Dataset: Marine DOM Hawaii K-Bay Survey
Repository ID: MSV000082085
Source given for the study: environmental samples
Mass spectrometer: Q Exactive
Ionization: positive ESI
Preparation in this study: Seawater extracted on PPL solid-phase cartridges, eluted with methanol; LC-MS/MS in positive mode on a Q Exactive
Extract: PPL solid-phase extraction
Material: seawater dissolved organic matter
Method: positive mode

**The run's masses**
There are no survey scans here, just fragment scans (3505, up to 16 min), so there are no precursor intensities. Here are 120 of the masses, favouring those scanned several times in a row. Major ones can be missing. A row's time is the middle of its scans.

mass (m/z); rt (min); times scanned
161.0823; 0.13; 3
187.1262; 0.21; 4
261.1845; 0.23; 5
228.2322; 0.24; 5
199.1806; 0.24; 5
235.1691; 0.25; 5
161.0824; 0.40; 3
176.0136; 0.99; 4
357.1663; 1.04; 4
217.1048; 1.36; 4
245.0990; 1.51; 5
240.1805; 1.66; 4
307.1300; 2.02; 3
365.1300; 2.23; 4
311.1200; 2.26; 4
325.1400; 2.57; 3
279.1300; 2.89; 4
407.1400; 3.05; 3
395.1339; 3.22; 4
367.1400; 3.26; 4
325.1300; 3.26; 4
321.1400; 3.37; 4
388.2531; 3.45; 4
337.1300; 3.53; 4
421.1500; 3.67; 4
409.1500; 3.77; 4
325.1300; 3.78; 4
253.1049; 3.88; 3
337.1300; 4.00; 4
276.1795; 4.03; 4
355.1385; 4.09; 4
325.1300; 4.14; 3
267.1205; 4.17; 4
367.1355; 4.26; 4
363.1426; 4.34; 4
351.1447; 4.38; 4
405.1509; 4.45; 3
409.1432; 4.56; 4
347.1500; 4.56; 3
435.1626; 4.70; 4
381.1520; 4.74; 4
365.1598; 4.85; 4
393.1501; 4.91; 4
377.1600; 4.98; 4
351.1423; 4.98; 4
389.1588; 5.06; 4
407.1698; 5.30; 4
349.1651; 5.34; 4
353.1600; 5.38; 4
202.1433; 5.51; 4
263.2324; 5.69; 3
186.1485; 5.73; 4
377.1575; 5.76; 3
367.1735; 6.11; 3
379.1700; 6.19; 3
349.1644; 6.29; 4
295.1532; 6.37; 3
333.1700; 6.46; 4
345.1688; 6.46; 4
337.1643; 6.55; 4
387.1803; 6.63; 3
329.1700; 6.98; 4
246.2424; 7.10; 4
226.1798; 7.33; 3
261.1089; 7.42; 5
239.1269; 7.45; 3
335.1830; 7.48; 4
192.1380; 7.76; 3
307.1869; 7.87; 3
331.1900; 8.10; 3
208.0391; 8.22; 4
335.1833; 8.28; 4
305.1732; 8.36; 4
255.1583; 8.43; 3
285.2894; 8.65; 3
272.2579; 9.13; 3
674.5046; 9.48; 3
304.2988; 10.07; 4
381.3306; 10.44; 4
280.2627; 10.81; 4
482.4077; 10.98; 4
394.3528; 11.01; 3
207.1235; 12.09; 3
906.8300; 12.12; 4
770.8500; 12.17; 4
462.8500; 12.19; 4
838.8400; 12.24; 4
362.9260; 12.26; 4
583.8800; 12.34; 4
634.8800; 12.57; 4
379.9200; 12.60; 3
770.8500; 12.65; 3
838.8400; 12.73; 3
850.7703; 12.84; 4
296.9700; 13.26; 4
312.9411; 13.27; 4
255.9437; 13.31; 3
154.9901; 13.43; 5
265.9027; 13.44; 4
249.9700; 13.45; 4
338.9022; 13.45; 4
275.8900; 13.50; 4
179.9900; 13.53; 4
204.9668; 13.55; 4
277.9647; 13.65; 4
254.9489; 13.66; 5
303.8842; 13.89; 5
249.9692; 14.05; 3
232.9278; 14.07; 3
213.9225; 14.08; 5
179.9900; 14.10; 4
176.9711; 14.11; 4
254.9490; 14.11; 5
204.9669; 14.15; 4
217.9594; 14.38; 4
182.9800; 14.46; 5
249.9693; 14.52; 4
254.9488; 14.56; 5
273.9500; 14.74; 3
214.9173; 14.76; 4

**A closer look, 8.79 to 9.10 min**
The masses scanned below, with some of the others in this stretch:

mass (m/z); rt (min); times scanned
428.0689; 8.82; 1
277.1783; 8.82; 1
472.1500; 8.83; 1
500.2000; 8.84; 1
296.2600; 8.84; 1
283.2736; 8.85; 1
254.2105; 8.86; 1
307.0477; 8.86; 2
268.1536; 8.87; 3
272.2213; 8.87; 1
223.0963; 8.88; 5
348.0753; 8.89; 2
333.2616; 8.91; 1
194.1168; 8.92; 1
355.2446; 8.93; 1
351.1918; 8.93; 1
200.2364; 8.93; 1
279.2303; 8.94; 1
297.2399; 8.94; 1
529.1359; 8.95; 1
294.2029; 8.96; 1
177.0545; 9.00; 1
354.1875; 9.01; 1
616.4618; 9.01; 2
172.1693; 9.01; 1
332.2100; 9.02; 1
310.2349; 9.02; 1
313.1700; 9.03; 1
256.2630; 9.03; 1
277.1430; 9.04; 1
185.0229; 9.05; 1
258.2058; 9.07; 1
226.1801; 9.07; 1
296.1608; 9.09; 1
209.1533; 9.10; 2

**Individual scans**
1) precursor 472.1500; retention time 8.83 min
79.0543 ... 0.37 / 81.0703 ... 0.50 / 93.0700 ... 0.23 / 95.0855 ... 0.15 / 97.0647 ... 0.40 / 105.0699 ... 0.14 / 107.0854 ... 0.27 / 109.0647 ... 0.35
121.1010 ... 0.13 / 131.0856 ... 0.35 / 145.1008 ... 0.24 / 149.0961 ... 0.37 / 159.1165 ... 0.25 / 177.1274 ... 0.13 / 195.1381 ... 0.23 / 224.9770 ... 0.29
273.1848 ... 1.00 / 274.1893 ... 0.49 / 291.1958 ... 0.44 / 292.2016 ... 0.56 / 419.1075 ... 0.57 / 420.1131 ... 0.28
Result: Small ions: 159.1165 C12H15+, 145.1008 C11H13+, 131.0856 C10H11+, 121.1010 C9H13+, 107.0854 C8H11+, 105.0699 C8H9+, 95.0855 C7H11+, 93.0700 C7H9+, 81.0703 C6H9+, 79.0543 C6H7+. No formula scored well. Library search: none.

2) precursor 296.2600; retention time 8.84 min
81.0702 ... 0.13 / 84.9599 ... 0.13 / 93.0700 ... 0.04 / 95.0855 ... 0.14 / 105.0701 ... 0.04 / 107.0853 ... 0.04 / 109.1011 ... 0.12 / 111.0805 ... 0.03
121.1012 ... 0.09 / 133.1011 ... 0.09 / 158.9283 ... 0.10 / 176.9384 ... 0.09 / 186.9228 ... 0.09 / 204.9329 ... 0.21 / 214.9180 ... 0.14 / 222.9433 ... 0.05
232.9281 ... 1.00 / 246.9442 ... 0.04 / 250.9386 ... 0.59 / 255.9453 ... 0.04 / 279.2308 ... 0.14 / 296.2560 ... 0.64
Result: Reads as inorganic or metal-containing ion.

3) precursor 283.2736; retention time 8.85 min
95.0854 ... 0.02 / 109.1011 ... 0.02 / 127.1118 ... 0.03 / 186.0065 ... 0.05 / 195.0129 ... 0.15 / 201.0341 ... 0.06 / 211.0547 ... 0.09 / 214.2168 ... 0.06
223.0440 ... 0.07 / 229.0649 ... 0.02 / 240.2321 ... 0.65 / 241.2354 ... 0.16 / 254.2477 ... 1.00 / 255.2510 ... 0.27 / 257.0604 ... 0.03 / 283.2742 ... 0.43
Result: Tentative composition C17H35N2O+. This ion alone may not settle the call.
Annotated peaks: m/z 214.2168 C13H28NO+ (loss of C4H7N); m/z 240.2321 C15H30NO+ (loss of C2H5N); m/z 254.2477 C16H32NO+ (loss of CH3N); m/z 283.2742 precursor

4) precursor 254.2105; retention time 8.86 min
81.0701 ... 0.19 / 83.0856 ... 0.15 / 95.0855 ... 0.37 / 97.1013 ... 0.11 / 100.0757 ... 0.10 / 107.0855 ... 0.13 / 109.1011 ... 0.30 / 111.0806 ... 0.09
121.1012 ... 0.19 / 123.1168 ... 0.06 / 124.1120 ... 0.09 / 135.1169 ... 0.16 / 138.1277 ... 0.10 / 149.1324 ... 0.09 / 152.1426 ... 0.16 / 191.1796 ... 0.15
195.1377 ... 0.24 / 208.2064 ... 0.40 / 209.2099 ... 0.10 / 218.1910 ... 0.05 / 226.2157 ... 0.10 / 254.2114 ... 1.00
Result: Composition C15H28NO2+; not identified further.
Annotated peaks: m/z 81.0701 C6H9+; m/z 83.0856 C6H11+; m/z 95.0855 C7H11+; m/z 97.1013 C7H13+; m/z 100.0757 C5H10NO+; m/z 107.0855 C8H11+; m/z 109.1011 C8H13+; m/z 111.0806 C7H11O+; m/z 121.1012 C9H13+; m/z 123.1168 C9H15+; m/z 124.1120 C8H14N+; m/z 135.1169 C10H15+; m/z 138.1277 C9H16N+; m/z 149.1324 C11H17+; m/z 152.1426 C10H18N+; m/z 191.1796 C14H23+ (loss of CH5NO2); m/z 195.1377 C12H19O2+ (loss of C3H9N); m/z 208.2064 C14H26N+ (loss of CH2O2); m/z 218.1910 C15H24N+ (loss of 2 H2O); m/z 226.2157 C14H28NO+ (loss of CO); m/z 254.2114 precursor

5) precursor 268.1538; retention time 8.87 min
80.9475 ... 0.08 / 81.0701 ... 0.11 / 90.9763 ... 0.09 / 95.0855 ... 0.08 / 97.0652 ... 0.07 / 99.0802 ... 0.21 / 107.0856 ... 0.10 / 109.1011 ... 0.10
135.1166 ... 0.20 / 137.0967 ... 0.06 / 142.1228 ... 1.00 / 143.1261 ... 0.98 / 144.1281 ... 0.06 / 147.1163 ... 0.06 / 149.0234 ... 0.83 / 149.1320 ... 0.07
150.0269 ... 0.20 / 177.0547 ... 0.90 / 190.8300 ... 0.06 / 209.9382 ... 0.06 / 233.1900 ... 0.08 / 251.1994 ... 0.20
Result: Tentative composition C14H22NO4+. Much of the strong signal is not assigned to this ion.

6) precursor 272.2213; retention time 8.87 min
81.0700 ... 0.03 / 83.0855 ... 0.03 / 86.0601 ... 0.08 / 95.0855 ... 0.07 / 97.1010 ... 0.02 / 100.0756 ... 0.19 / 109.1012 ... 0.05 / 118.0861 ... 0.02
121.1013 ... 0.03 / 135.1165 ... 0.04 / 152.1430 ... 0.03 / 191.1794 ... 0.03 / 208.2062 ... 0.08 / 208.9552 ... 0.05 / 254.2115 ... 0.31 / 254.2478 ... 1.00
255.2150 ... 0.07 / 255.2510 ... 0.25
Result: Composition C15H30NO3+; not identified further. Much of the strong signal is not assigned to this ion.

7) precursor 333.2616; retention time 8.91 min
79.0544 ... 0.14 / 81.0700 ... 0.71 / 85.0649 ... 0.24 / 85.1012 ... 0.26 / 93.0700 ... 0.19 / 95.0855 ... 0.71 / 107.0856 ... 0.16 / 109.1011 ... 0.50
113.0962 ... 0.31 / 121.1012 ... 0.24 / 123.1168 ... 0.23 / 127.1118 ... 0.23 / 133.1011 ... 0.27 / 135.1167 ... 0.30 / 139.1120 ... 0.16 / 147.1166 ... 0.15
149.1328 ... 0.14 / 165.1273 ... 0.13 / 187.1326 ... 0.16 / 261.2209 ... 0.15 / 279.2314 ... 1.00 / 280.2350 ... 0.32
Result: Likely formula C18H36O5 ([M+H]+, ion C18H37O5+).
Candidates for C18H36O5 [M+H]+, with the chance of each: 9,11,12-trihydroxyoctadecanoic acid, CCCCCCC(O)C(O)CC(O)CCCCCCCC(=O)O, p=9%; 10,11,12-trihydroxyoctadecanoic acid, CCCCCCC(O)C(O)C(O)CCCCCCCCC(=O)O, p=6%; 9,10,12-trihydroxyoctadecanoic acid, CCCCCCC(O)CC(O)C(O)CCCCCCCC(=O)O, p=5%; not listed, p=80%
Annotated peaks: m/z 79.0544 C6H7+; m/z 81.0700 C6H9+; m/z 85.0649 C5H9O+; m/z 85.1012 C6H13+; m/z 93.0700 C7H9+; m/z 95.0855 C7H11+; m/z 107.0856 C8H11+; m/z 109.1011 C8H13+; m/z 113.0962 C7H13O+; m/z 121.1012 C9H13+; m/z 123.1168 C9H15+; m/z 127.1118 C8H15O+; m/z 133.1011 C10H13+; m/z 135.1167 C10H15+; m/z 139.1120 C9H15O+; m/z 147.1166 C11H15+; m/z 149.1328 C11H17+; m/z 165.1273 C11H17O+; m/z 187.1326 C10H19O3+; m/z 261.2209 C18H29O+; m/z 279.2314 C18H31O2+ (loss of 3 H2O)

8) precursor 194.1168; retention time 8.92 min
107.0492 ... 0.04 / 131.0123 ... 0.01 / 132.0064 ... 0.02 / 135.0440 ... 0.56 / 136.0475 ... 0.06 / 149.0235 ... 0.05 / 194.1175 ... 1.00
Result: Composition C11H16NO2+; not identified further.
Annotated peaks: m/z 107.0492 C7H7O+ (loss of C4H9NO); m/z 135.0440 C8H7O2+ (loss of C3H9N); m/z 194.1175 precursor

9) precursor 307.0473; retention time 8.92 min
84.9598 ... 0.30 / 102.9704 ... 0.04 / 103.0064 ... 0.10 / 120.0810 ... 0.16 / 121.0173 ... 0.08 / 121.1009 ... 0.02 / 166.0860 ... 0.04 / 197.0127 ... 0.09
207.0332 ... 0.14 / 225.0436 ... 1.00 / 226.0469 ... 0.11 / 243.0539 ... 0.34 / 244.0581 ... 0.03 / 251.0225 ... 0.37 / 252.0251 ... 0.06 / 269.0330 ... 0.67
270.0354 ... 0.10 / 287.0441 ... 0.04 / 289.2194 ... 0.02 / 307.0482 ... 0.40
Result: Reads as metal adduct ion.

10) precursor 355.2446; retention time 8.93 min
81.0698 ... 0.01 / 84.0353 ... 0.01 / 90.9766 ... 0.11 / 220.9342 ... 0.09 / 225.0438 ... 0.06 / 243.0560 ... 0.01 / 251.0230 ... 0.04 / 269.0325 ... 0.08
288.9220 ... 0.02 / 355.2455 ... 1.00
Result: Appears at about the same time as scan 7, and together they fit one molecule, C18H36O5, as [M+H]+ there and [M+Na]+ here. The ion is then C18H36NaO5+.

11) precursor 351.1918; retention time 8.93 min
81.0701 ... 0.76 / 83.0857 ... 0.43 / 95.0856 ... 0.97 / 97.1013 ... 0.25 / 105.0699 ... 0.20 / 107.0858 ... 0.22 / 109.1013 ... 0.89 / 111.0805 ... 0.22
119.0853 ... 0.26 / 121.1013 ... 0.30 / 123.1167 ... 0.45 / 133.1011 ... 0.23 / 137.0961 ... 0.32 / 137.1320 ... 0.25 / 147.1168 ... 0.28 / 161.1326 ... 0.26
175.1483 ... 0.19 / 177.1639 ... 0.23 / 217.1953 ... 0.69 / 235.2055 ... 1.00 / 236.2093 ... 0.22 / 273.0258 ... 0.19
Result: Ranked ion formulas (unconfirmed): C18H27N2O5+, score 0.78; C21H28NaO3+, score 0.20. If right, neutral C18H26N2O5, [M+H]+. Under C18H27N2O5+: assigned product ions: 235.2055 C16H27O+, 217.1953 C16H25+, 177.1639 C13H21+, 175.1483 C13H19+, 161.1326 C12H17+, 147.1168 C11H15+, 137.1320 C10H17+, 137.0961 C9H13O+, 133.1011 C10H13+, 123.1167 C9H15+, 121.1013 C9H13+, 119.0853 C9H11+, 111.0805 C7H11O+, 109.1013 C8H13+, 107.0858 C8H11+, 105.0699 C8H9+, 97.1013 C7H13+, 95.0856 C7H11+, 83.0857 C6H11+, 81.0701 C6H9+. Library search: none.

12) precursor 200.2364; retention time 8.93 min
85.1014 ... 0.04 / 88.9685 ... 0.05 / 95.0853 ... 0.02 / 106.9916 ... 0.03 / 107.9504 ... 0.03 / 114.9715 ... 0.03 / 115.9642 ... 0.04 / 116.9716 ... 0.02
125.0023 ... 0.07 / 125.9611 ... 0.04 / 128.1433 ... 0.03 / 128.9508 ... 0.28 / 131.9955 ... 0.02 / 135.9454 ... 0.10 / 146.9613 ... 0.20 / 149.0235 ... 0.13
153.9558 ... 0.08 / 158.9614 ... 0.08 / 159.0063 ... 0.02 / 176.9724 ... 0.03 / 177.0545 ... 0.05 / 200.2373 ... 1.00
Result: Tentative composition C13H30N+. The call may need more than this one scan.

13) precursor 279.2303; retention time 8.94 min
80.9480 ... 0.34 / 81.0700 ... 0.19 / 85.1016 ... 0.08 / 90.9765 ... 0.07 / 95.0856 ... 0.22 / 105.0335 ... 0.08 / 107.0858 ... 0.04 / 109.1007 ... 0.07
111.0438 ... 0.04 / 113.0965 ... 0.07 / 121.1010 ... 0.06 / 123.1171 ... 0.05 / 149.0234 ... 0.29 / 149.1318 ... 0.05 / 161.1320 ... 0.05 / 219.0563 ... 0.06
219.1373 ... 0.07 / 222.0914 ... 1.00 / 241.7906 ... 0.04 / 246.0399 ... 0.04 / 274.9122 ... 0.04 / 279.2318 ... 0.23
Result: Tentative composition C18H31O2+. Much of the strong signal is not assigned to this ion.

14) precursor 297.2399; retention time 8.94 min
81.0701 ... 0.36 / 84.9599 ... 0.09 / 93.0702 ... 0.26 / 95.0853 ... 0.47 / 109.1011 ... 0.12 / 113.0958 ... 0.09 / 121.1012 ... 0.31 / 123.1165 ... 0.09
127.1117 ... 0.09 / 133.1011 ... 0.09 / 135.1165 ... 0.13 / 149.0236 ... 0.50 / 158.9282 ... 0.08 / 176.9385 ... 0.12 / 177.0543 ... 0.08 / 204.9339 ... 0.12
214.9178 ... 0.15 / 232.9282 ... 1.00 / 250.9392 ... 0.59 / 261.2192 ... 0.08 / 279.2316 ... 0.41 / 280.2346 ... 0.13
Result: Tentative composition C18H33O3+. A better scan would help confirm this.

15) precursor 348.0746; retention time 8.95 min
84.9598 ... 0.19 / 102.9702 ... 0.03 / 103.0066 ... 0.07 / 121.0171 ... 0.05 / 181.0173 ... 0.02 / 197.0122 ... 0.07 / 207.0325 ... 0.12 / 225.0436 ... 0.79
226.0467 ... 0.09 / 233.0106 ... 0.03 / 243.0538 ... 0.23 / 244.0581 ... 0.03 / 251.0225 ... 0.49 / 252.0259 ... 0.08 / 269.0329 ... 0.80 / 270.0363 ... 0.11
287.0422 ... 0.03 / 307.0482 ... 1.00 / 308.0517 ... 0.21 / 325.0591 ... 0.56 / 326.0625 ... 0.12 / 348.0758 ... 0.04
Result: Reads as metal adduct ion.

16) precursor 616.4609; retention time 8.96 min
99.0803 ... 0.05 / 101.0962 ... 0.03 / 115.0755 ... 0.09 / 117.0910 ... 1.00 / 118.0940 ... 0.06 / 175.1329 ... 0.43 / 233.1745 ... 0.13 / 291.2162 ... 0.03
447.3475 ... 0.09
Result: [M+NH4]+ of C30H62O11: PPG (10), CC(O)COC(C)COC(C)COC(C)COC(C)COC(C)COC(C)COC(C)COC(C)COC(C)CO, or an isomer much like it.
Candidates for C30H62O11 [M+NH4]+, with the chance of each: PPG (10), CC(O)COC(C)COC(C)COC(C)COC(C)COC(C)COC(C)COC(C)COC(C)COC(C)CO, p=48%; CC(O)COC(C)COC(C)COC(C)COC(C)COCC(C)OCC(C)OCC(C)OCC(C)OCC(C)O, p=10%; not listed, p=42%
Annotated peaks: m/z 99.0803 C6H11O+; m/z 115.0755 C6H11O2+; m/z 117.0910 C6H13O2+; m/z 175.1329 C9H19O3+; m/z 233.1745 C12H25O4+

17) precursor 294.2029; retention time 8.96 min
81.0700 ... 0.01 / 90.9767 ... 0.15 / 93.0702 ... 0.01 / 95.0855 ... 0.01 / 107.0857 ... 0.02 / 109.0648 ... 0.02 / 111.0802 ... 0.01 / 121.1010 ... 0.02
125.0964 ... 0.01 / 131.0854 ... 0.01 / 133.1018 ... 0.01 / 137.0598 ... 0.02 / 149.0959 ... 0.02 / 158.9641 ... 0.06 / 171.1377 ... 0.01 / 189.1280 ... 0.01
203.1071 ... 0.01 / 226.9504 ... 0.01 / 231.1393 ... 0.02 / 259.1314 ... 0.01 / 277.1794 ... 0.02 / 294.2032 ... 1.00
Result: Composition C15H29NNaO3+; not identified further. This ion alone may not settle the call.

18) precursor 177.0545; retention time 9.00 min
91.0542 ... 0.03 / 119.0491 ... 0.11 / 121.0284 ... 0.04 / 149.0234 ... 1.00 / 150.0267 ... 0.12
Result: Composition C10H9O3+; not identified further. May be an in-source fragment.
Annotated peaks: m/z 119.0491 C8H7O+ (loss of C2H2O2); m/z 149.0234 C8H5O3+ (loss of C2H4)

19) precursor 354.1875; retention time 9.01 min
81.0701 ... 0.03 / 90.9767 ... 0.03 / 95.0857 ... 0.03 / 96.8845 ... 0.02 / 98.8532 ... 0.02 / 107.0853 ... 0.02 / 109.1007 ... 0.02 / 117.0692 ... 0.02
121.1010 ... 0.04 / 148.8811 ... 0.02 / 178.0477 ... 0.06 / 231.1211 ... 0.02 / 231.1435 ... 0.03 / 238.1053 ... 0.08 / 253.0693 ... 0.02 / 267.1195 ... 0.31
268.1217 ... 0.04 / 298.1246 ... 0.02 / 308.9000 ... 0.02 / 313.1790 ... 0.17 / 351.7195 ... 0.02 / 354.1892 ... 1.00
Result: Likely formula C16H29NO6 ([M+Na]+, ion C16H29NNaO6+). A better scan would help confirm this.
Annotated peaks: m/z 81.0701 C6H9+; m/z 95.0857 C7H11+; m/z 107.0853 C8H11+; m/z 109.1007 C8H13+; m/z 117.0692 C9H9+; m/z 121.1010 C9H13+; m/z 178.0477 C7H9NNaO3+; m/z 231.1211 C9H20NaO5+; m/z 238.1053 C10H17NNaO4+; m/z 253.0693 C10H14NaO6+; m/z 267.1195 C12H20NaO5+ (loss of C4H9NO); m/z 298.1246 C12H21NNaO6+ (loss of C4H8); m/z 354.1892 precursor

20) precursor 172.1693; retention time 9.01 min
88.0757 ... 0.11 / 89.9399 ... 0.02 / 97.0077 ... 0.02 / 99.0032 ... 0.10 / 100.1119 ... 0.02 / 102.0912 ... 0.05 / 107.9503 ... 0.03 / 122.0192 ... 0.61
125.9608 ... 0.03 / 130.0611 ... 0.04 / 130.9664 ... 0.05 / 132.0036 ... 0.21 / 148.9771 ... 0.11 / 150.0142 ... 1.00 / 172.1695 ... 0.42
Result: Likely formula C10H21NO ([M+H]+, ion C10H22NO+). Much of the strong signal is not assigned to this ion.

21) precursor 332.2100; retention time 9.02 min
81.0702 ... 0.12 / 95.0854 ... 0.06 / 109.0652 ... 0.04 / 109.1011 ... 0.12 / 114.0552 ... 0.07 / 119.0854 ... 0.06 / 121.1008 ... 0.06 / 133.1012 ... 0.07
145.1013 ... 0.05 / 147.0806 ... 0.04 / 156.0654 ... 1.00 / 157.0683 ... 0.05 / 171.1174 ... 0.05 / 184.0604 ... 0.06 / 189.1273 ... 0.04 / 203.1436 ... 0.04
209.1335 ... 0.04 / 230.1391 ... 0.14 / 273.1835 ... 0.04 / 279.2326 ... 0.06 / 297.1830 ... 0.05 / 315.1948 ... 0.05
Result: Small ions: 133.1012 C10H13+, 121.1008 C9H13+, 119.0854 C9H11+, 114.0552 C5H8NO2+, 109.1011 C8H13+, 95.0854 C7H11+, 81.0702 C6H9+. No formula scored well. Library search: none.

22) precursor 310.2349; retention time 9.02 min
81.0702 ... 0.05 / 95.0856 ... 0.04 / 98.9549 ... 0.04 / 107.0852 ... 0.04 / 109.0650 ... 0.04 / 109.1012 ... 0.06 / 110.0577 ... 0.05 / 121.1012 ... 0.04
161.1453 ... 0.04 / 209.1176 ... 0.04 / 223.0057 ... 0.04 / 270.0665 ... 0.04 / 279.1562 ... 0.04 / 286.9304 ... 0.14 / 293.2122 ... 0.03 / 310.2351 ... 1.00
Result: Tentative composition C16H33NNaO3+. A better scan would help confirm this.

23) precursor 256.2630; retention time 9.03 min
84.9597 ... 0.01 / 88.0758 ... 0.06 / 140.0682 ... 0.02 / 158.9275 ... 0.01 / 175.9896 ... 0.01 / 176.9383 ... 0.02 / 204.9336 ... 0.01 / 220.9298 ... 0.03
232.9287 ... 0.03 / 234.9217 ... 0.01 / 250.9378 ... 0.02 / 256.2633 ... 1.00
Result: Tentatively Palmitamide, CCCCCCCCCCCCCCCC(N)=O or a related isomer (C16H33NO, [M+H]+).

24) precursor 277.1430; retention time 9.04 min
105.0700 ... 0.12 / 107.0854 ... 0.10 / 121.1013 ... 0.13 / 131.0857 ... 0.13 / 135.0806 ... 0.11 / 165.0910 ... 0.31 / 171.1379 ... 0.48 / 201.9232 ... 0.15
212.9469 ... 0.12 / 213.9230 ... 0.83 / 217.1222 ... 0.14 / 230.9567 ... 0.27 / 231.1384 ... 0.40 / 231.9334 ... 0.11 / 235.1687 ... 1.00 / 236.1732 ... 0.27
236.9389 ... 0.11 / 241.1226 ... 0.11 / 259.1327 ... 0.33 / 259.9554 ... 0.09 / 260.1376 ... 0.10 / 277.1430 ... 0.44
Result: Tentative composition C16H21O4+. A better scan would help confirm this.

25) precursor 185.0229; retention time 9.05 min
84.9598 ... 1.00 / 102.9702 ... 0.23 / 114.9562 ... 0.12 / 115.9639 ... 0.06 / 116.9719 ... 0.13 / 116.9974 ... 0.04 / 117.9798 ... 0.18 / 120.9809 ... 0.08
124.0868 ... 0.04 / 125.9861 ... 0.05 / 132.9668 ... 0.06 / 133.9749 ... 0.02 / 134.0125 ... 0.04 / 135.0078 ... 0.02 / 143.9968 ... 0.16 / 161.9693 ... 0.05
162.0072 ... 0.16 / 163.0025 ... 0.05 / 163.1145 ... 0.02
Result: Reads as inorganic or metal-containing ion.

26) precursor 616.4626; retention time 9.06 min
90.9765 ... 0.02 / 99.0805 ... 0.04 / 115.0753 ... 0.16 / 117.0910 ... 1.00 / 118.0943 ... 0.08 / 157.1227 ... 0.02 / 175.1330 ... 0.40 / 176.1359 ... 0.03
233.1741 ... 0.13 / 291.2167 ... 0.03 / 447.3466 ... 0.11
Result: [M+NH4]+ of C30H62O11: PPG (10), CC(O)COC(C)COC(C)COC(C)COC(C)COC(C)COC(C)COC(C)COC(C)COC(C)CO, or an isomer much like it.
Candidates for C30H62O11 [M+NH4]+, with the chance of each: PPG (10), CC(O)COC(C)COC(C)COC(C)COC(C)COC(C)COC(C)COC(C)COC(C)COC(C)CO, p=47%; CC(O)COC(C)COC(C)COC(C)COC(C)COCC(C)OCC(C)OCC(C)OCC(C)OCC(C)O, p=10%; not listed, p=43%
Annotated peaks: m/z 99.0805 C6H11O+; m/z 115.0753 C6H11O2+; m/z 117.0910 C6H13O2+; m/z 175.1330 C9H19O3+; m/z 233.1741 C12H25O4+

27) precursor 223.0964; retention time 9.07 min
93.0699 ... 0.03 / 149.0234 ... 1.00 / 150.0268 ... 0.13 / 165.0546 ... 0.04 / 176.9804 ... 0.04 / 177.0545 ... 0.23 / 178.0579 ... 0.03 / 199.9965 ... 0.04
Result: C12H14O4, seen as [M+H]+; assigned to Diethyl phthalate, CCOC(=O)c1ccccc1C(=O)OCC.
Candidates for C12H14O4 [M+H]+, with the chance of each: Diethyl phthalate, CCOC(=O)c1ccccc1C(=O)OCC, p=92%; not listed, p=8%
Annotated peaks: m/z 149.0234 C8H5O3+ (loss of C4H10O); m/z 165.0546 C9H9O3+ (loss of C3H6O); m/z 177.0545 C10H9O3+ (loss of C2H6O)

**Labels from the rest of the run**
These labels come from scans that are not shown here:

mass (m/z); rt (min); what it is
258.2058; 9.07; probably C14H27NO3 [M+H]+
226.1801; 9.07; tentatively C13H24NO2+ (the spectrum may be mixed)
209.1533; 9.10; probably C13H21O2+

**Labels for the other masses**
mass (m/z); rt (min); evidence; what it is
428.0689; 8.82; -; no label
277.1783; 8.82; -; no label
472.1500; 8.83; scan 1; no label
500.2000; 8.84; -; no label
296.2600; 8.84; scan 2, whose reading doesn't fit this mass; no label
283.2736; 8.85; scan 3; tentatively C17H35N2O+
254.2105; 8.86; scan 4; C15H28NO2+
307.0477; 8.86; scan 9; probably a metal adduct ion
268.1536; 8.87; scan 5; tentatively C14H22NO4+ (the spectrum may be mixed)
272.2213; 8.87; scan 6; probably C15H30NO3+ (the spectrum may be mixed)
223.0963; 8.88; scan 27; Diethyl phthalate, C12H14O4 [M+H]+, usually a lab contaminant
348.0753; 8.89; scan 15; probably a metal adduct ion
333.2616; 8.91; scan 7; probably C18H36O5 [M+H]+
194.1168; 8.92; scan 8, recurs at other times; C11H16NO2+ (perhaps background, or a peak's tail)
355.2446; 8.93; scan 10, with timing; probably [M+Na]+ of the molecule that gives 333.2616 (C18H36O5)
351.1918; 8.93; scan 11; no label
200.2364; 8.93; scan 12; tentatively C13H30N+
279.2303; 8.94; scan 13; tentatively C18H31O2+ (the spectrum may be mixed)
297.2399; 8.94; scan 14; tentatively C18H33O3+
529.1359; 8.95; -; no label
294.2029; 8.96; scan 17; probably C15H29NNaO3+
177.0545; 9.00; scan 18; C10H9O3+
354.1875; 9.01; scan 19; probably C16H29NO6 [M+Na]+
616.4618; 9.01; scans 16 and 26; PPG (10) or an isomer, C30H62O11 [M+NH4]+, usually a lab contaminant
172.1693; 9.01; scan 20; probably C10H21NO [M+H]+ (the spectrum may be mixed)
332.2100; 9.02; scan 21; no label
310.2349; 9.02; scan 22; tentatively C16H33NNaO3+
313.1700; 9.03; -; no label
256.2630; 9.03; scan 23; tentatively Palmitamide or an isomer, C16H33NO [M+H]+, usually a lab contaminant
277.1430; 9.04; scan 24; tentatively C16H21O4+
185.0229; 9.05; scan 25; probably an inorganic or metal-containing ion
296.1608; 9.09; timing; probably [M+K]+ of the molecule that gives 258.2058 (C14H27NO3)

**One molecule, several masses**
- At 8.91 min, 2 masses probably come from one molecule, C18H36O5: 333.2616 [M+H]+ and 355.2446 [M+Na]+.
- At 9.07 min, 2 masses probably come from one molecule, C14H27NO3: 258.2058 [M+H]+ and 296.1608 [M+K]+.